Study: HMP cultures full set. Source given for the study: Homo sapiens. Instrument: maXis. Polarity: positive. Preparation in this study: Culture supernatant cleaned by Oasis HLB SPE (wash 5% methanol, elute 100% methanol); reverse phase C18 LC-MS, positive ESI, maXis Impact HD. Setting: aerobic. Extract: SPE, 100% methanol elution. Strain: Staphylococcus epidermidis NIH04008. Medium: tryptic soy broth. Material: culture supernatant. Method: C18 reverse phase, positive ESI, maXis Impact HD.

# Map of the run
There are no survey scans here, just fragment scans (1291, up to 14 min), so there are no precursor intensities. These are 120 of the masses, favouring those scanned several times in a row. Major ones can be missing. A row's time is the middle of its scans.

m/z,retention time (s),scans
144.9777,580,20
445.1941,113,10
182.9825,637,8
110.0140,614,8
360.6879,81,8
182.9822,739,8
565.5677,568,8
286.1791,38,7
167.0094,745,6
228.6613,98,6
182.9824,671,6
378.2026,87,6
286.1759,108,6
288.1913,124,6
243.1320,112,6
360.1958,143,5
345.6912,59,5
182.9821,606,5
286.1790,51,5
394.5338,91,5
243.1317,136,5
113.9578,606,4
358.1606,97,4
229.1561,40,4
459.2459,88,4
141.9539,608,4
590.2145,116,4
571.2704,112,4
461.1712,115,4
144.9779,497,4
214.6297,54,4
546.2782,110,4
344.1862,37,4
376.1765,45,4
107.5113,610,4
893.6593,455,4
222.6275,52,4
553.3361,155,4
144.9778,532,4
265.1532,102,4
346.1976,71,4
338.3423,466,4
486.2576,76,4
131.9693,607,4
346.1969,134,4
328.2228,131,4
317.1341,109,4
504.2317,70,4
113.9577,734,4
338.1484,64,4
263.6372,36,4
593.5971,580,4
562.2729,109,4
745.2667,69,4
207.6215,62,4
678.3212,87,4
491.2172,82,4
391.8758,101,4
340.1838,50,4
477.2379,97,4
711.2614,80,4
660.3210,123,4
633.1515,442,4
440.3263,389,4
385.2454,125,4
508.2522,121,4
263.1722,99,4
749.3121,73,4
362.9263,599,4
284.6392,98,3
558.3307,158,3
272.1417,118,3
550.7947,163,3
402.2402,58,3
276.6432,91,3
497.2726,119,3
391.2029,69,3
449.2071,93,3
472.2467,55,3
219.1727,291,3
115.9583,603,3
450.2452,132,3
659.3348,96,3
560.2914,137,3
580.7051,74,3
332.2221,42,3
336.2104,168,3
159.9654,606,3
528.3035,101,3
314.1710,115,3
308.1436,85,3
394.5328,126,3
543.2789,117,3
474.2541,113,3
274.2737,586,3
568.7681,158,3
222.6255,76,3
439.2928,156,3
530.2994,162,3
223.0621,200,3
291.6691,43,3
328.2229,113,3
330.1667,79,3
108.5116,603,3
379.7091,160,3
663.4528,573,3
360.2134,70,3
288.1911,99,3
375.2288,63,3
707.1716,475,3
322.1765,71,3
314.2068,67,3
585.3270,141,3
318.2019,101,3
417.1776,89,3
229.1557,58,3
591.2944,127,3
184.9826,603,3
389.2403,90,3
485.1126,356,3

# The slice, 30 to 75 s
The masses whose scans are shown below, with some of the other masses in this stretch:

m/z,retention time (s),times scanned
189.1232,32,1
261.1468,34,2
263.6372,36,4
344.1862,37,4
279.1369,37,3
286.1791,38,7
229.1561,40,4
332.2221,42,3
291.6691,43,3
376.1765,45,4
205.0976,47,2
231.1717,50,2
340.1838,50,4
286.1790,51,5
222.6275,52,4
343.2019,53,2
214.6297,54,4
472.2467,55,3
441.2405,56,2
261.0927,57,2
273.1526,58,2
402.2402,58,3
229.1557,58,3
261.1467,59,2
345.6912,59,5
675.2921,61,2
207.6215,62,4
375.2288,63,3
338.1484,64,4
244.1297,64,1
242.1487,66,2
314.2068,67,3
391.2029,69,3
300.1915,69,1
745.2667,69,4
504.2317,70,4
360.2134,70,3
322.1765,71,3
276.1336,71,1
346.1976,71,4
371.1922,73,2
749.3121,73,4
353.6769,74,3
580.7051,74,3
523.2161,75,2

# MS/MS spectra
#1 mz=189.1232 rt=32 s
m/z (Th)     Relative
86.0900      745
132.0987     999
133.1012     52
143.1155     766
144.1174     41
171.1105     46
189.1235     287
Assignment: Ion formula C8H17N2O3+; adduct and structure open. A better scan would help confirm this. Some main peaks are unassigned, so the spectrum may be mixed.

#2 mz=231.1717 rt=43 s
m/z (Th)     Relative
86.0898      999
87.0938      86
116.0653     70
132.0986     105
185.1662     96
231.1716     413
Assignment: Likely formula C11H22N2O3 ([M+H]+, ion C11H23N2O3+). Some main peaks are unassigned, so the spectrum may be mixed.

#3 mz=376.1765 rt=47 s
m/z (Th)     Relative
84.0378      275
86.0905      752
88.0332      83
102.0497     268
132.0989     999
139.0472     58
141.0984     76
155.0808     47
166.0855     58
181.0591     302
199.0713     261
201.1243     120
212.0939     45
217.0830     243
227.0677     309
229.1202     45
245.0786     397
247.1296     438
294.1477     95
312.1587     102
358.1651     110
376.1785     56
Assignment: Neutral losses: H2O to 358.1651, CH2O2 + H2O to 312.1587. No formula scored well. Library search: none.

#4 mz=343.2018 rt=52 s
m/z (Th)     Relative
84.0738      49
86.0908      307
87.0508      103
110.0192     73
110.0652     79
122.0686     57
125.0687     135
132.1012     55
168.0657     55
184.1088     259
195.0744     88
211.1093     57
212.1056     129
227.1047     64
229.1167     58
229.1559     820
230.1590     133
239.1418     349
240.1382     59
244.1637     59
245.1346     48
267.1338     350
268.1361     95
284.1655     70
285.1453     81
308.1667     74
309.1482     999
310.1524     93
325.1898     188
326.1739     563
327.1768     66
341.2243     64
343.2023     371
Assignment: Neutral losses: NH3 to 326.1739, H2O to 325.1898. No formula scored well. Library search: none.

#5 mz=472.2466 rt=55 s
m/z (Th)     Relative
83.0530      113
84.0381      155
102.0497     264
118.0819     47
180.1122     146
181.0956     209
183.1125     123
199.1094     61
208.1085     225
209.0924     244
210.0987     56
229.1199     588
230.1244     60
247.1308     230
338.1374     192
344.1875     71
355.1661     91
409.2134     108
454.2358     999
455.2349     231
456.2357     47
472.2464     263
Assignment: Neutral losses: H2O to 454.2358. Candidate ion formulas, none certain: C22H38N3O6S+, score 0.28. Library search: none.

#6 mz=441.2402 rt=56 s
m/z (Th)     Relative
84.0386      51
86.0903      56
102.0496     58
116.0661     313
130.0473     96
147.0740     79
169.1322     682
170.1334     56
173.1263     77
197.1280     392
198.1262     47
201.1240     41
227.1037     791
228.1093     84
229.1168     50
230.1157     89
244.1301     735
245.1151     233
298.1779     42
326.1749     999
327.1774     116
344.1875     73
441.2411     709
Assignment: Candidate ion formulas, none certain: C22H37N2O5S+, score 0.11. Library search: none.

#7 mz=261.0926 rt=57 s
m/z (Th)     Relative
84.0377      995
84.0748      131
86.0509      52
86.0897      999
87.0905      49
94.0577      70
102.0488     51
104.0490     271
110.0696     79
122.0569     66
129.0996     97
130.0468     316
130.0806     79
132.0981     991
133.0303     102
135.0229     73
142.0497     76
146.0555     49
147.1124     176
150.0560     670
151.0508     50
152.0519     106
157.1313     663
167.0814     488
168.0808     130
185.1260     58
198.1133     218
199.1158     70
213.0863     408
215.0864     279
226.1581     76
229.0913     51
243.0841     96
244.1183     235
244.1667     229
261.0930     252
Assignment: Neutral losses: CH2O2 to 215.0864. No formula scored well. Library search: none.

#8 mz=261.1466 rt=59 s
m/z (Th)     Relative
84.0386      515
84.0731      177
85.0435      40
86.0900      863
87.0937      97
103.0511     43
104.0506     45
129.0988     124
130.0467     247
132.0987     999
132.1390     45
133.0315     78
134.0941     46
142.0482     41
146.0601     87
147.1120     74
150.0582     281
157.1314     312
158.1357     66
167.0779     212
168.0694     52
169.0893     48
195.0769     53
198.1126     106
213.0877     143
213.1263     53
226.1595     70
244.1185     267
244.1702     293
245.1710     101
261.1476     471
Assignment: Ion formula C11H21N2O5+; adduct and structure open. A better scan would help confirm this.

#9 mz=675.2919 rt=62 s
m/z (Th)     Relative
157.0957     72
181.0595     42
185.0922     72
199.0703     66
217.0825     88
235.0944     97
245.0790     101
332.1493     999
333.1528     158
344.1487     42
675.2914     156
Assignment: Candidate ion formulas, none certain: C37H43N2O10+, score 0.22; C25H47N4O17+, score 0.22; C30H47N2O15+, score 0.09. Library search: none.

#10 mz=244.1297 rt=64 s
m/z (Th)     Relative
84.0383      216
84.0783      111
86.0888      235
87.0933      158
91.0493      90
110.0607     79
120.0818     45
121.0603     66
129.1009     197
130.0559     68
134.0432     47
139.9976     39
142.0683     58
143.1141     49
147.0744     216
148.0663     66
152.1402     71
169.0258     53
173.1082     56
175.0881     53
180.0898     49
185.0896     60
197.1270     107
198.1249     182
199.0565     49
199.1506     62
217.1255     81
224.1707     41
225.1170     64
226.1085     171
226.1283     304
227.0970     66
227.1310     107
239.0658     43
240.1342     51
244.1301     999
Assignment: Neutral losses: CH2O2 to 198.1249. Fragments with one fitting formula: 110.0607 C6H8NO+. No formula scored well. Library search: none.

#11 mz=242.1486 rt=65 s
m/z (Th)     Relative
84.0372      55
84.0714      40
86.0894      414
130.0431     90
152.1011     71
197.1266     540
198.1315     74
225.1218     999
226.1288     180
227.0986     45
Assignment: Likely formula C11H19N3O3 ([M+H]+, ion C11H20N3O3+).
Peaks:
- m/z 197.1266 C10H17N2O2+
- m/z 225.1218 C11H17N2O3+
- m/z 226.1288 C11H18N2O3+•

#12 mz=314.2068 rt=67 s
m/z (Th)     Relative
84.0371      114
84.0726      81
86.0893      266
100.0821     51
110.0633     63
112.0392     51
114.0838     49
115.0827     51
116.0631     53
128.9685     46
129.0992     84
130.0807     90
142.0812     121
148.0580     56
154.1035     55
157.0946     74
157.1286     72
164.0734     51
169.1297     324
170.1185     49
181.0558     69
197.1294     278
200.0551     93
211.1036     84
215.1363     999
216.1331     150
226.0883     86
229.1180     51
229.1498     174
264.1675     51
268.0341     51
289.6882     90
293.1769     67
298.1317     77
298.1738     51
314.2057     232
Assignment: Tentative composition C15H28N3O4+. Some main peaks are unassigned, so the spectrum may be mixed.

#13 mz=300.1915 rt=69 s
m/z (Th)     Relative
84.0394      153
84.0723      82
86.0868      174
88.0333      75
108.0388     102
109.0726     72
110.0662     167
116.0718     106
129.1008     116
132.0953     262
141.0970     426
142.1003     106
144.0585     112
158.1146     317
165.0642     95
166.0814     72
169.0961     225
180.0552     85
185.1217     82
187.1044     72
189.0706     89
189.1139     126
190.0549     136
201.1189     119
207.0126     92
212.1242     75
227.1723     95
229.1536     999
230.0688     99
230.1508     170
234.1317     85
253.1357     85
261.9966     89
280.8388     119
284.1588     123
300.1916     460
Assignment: Tentative composition C14H26N3O4+. A better scan would help confirm this.

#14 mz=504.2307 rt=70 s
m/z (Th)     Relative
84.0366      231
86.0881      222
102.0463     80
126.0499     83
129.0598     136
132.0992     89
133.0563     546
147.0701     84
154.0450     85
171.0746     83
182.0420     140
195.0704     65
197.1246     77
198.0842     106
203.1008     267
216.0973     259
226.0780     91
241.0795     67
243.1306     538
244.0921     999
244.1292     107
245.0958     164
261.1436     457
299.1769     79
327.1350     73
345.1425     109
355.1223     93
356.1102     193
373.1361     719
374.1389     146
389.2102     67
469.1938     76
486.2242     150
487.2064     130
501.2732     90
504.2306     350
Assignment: Tentative composition C20H34N5O10+.
Peaks:
- m/z 195.0704 C4H11N4O5+
- m/z 197.1246 C5H17N4O4+
- m/z 216.0973 C8H14N3O4+
- m/z 243.1306 C6H19N4O6+
- m/z 244.0921 C9H14N3O5+
- m/z 244.1292 C10H18N3O4+
- m/z 261.1436 C11H21N2O5+
- m/z 327.1350 C18H19N2O4+
- m/z 345.1425 C18H21N2O5+
- m/z 355.1223 C14H19N4O7+
- m/z 469.1938 C20H29N4O9+
- m/z 504.2306 precursor

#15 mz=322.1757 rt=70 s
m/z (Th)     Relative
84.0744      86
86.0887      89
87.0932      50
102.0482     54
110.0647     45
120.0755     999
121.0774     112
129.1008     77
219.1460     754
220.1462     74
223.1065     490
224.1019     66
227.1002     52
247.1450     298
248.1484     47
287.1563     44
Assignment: [M+H]+ of C16H23N3O4; probably Val-Phe-Gly, CC(C)C(N)C(=O)NC(Cc1ccccc1)C(=O)NCC(=O)O or a near isomer. Likely class: Polypeptides.
Peaks:
- m/z 120.0755 C3H10N3O2+
- m/z 129.1008 C6H13N2O+
- m/z 223.1065 C11H15N2O3+
- m/z 224.1019 C10H14N3O3+
- m/z 227.1002 C10H15N2O4+
- m/z 247.1450 C14H19N2O2+

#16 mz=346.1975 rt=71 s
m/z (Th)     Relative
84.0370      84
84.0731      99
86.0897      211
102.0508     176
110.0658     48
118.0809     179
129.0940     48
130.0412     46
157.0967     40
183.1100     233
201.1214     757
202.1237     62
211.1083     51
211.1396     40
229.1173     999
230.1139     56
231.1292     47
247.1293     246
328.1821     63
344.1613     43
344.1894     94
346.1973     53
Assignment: Likely formula C15H27N3O6 ([M+H]+, ion C15H28N3O6+).
Peaks:
- m/z 157.0967 C7H13N2O2+
- m/z 201.1214 C9H17N2O3+
- m/z 211.1083 C10H15N2O3+
- m/z 229.1173 C10H17N2O4+
- m/z 230.1139 C9H16N3O4+
- m/z 247.1293 C10H19N2O5+
- m/z 346.1973 precursor
Ranked candidates for C15H27N3O6 [M+H]+:
- Glu-Val-Val, CC(C)C(NC(=O)C(NC(=O)C(N)CCC(=O)O)C(C)C)C(=O)O (29%)
- Val-Glu-Val, CC(C)C(N)C(=O)NC(CCC(=O)O)C(=O)NC(C(=O)O)C(C)C (17%)
- something else (54%)

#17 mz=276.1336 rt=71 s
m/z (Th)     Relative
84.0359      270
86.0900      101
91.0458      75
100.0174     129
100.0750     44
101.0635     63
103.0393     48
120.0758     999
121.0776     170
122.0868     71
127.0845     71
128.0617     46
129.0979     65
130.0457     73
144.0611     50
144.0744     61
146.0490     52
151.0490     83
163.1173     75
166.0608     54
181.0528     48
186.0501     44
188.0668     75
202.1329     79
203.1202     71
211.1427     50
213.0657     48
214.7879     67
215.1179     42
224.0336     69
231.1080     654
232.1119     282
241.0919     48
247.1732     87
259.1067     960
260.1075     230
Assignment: Likely formula C14H17N3O3 ([M+H]+, ion C14H18N3O3+). A better scan would help confirm this.
Peaks:
- m/z 100.0750 C5H10NO+
- m/z 103.0393 C4H7O3+
- m/z 120.0758 C3H10N3O2+
- m/z 151.0490 C7H7N2O2+
- m/z 166.0608 C7H8N3O2+
- m/z 202.1329 C12H16N3+
- m/z 213.0657 C12H9N2O2+
- m/z 215.1179 C13H15N2O+
- m/z 259.1067 C14H15N2O3+

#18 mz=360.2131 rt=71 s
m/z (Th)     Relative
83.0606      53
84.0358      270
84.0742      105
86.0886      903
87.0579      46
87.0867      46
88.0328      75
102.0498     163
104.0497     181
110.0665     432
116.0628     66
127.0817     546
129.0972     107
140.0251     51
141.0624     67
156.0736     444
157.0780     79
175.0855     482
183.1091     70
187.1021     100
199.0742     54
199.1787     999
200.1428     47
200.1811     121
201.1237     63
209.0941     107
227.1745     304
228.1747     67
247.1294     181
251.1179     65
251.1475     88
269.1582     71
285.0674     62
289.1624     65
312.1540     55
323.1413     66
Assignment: Ion formula C16H30N3O6+; adduct and structure open. A better scan would help confirm this.

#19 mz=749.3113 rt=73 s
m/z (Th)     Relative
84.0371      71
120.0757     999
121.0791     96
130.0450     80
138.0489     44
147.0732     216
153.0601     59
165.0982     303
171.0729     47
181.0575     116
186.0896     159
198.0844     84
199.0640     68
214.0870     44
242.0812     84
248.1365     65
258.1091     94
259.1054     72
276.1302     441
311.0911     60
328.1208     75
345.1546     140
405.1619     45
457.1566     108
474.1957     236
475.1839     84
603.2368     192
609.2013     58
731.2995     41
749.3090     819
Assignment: Tentative composition C32H45N8O13+.
Peaks:
- m/z 120.0757 C3H10N3O2+
- m/z 165.0982 C4H13N4O3+
- m/z 214.0870 C13H12NO2+
- m/z 242.0812 C14H12NO3+
- m/z 276.1302 C9H18N5O5+
- m/z 731.2995 C32H43N8O12+
- m/z 749.3090 precursor
Ranked candidates for C32H44N8O13 [M+H]+:
- C=C(NC(=O)C(CCC(N)=O)NC(=O)C(N)Cc1ccccc1)C(=O)NC(CCC(=O)O)C(=O)NC(CCC(=O)O)C(=O)NC(CCC(N)=O)C(=O)O (in silico) (11%)
- something else (89%)

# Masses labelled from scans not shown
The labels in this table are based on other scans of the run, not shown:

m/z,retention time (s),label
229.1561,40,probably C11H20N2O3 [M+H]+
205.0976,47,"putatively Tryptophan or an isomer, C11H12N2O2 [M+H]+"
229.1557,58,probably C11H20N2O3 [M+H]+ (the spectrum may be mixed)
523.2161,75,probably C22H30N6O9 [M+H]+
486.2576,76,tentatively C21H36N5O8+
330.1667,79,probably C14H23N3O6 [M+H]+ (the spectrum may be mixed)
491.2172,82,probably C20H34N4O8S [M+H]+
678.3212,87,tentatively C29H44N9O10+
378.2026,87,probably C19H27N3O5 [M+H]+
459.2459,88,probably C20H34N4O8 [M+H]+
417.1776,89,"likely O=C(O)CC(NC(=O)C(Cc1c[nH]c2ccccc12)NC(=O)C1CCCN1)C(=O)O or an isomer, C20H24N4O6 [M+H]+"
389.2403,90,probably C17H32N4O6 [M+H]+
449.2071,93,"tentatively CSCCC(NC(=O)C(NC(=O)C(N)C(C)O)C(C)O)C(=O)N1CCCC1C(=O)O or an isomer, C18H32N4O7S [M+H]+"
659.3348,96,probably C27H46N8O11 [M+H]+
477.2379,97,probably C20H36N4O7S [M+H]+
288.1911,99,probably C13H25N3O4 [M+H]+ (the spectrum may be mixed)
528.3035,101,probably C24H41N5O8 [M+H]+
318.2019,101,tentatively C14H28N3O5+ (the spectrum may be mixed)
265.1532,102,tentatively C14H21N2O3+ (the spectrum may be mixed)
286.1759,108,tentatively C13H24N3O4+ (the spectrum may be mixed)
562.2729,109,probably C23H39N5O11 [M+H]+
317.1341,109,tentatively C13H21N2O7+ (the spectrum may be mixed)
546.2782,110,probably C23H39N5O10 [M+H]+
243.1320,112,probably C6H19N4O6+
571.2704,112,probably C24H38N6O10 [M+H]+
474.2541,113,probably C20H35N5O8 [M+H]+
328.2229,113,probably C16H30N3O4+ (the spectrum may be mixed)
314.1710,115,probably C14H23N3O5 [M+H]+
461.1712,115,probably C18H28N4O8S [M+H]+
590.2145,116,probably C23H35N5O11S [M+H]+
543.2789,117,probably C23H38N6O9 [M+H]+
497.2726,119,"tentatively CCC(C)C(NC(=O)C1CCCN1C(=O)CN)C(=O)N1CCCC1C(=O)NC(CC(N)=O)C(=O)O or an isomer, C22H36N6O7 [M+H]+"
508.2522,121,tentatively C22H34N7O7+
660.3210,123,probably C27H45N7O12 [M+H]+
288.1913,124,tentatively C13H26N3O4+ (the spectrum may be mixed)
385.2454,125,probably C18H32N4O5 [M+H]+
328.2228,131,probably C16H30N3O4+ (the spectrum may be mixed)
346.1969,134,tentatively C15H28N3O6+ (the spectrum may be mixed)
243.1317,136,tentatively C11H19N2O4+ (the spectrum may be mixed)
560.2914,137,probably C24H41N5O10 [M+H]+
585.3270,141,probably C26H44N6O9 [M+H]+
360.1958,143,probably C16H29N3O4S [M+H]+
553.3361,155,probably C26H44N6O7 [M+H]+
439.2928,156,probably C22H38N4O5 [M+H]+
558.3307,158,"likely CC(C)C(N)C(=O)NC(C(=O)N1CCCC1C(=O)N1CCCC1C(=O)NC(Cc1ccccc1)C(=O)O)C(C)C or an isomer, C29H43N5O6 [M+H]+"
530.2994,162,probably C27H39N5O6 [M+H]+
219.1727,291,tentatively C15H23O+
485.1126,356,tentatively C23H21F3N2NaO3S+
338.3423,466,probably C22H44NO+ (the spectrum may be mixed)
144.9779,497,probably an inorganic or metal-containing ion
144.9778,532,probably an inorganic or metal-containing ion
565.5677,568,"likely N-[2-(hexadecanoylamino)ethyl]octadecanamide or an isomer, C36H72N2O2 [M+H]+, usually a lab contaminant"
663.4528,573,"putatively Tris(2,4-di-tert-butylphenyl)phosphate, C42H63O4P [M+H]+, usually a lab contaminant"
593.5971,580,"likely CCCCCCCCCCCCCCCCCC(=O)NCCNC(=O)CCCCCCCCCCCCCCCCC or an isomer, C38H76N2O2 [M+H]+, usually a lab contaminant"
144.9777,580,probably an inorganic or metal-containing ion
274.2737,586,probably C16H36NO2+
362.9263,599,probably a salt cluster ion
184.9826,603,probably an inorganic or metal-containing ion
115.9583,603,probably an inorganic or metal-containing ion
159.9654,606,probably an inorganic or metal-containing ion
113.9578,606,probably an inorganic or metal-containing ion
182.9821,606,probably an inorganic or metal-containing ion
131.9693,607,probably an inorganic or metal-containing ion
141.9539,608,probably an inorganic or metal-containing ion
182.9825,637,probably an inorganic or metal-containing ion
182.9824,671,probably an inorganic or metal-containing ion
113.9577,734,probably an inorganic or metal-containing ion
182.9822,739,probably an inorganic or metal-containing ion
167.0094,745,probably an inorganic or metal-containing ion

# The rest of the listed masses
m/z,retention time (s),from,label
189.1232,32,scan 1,probably C8H17N2O3+ (the spectrum may be mixed)
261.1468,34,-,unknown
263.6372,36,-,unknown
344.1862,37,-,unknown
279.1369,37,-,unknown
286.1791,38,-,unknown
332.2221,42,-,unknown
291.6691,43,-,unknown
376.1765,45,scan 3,unknown
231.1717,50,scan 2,probably C11H22N2O3 [M+H]+ (the spectrum may be mixed)
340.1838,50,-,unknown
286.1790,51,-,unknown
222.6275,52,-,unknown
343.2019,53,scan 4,unknown
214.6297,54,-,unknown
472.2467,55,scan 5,unknown
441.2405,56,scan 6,unknown
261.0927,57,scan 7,unknown
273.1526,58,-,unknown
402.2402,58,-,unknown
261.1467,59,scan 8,probably C11H21N2O5+
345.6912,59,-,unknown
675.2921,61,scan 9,unknown
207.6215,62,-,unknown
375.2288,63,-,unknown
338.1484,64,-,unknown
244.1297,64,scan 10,unknown
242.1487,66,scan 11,probably C11H19N3O3 [M+H]+
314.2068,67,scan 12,tentatively C15H28N3O4+ (the spectrum may be mixed)
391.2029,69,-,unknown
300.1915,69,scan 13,tentatively C14H26N3O4+
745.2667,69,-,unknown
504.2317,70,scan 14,tentatively C20H34N5O10+
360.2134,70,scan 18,probably C16H30N3O6+
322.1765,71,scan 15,"likely Val-Phe-Gly or an isomer, C16H23N3O4 [M+H]+"
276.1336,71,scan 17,probably C14H17N3O3 [M+H]+
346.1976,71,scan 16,probably C15H27N3O6 [M+H]+
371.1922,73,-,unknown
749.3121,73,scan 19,tentatively C32H45N8O13+
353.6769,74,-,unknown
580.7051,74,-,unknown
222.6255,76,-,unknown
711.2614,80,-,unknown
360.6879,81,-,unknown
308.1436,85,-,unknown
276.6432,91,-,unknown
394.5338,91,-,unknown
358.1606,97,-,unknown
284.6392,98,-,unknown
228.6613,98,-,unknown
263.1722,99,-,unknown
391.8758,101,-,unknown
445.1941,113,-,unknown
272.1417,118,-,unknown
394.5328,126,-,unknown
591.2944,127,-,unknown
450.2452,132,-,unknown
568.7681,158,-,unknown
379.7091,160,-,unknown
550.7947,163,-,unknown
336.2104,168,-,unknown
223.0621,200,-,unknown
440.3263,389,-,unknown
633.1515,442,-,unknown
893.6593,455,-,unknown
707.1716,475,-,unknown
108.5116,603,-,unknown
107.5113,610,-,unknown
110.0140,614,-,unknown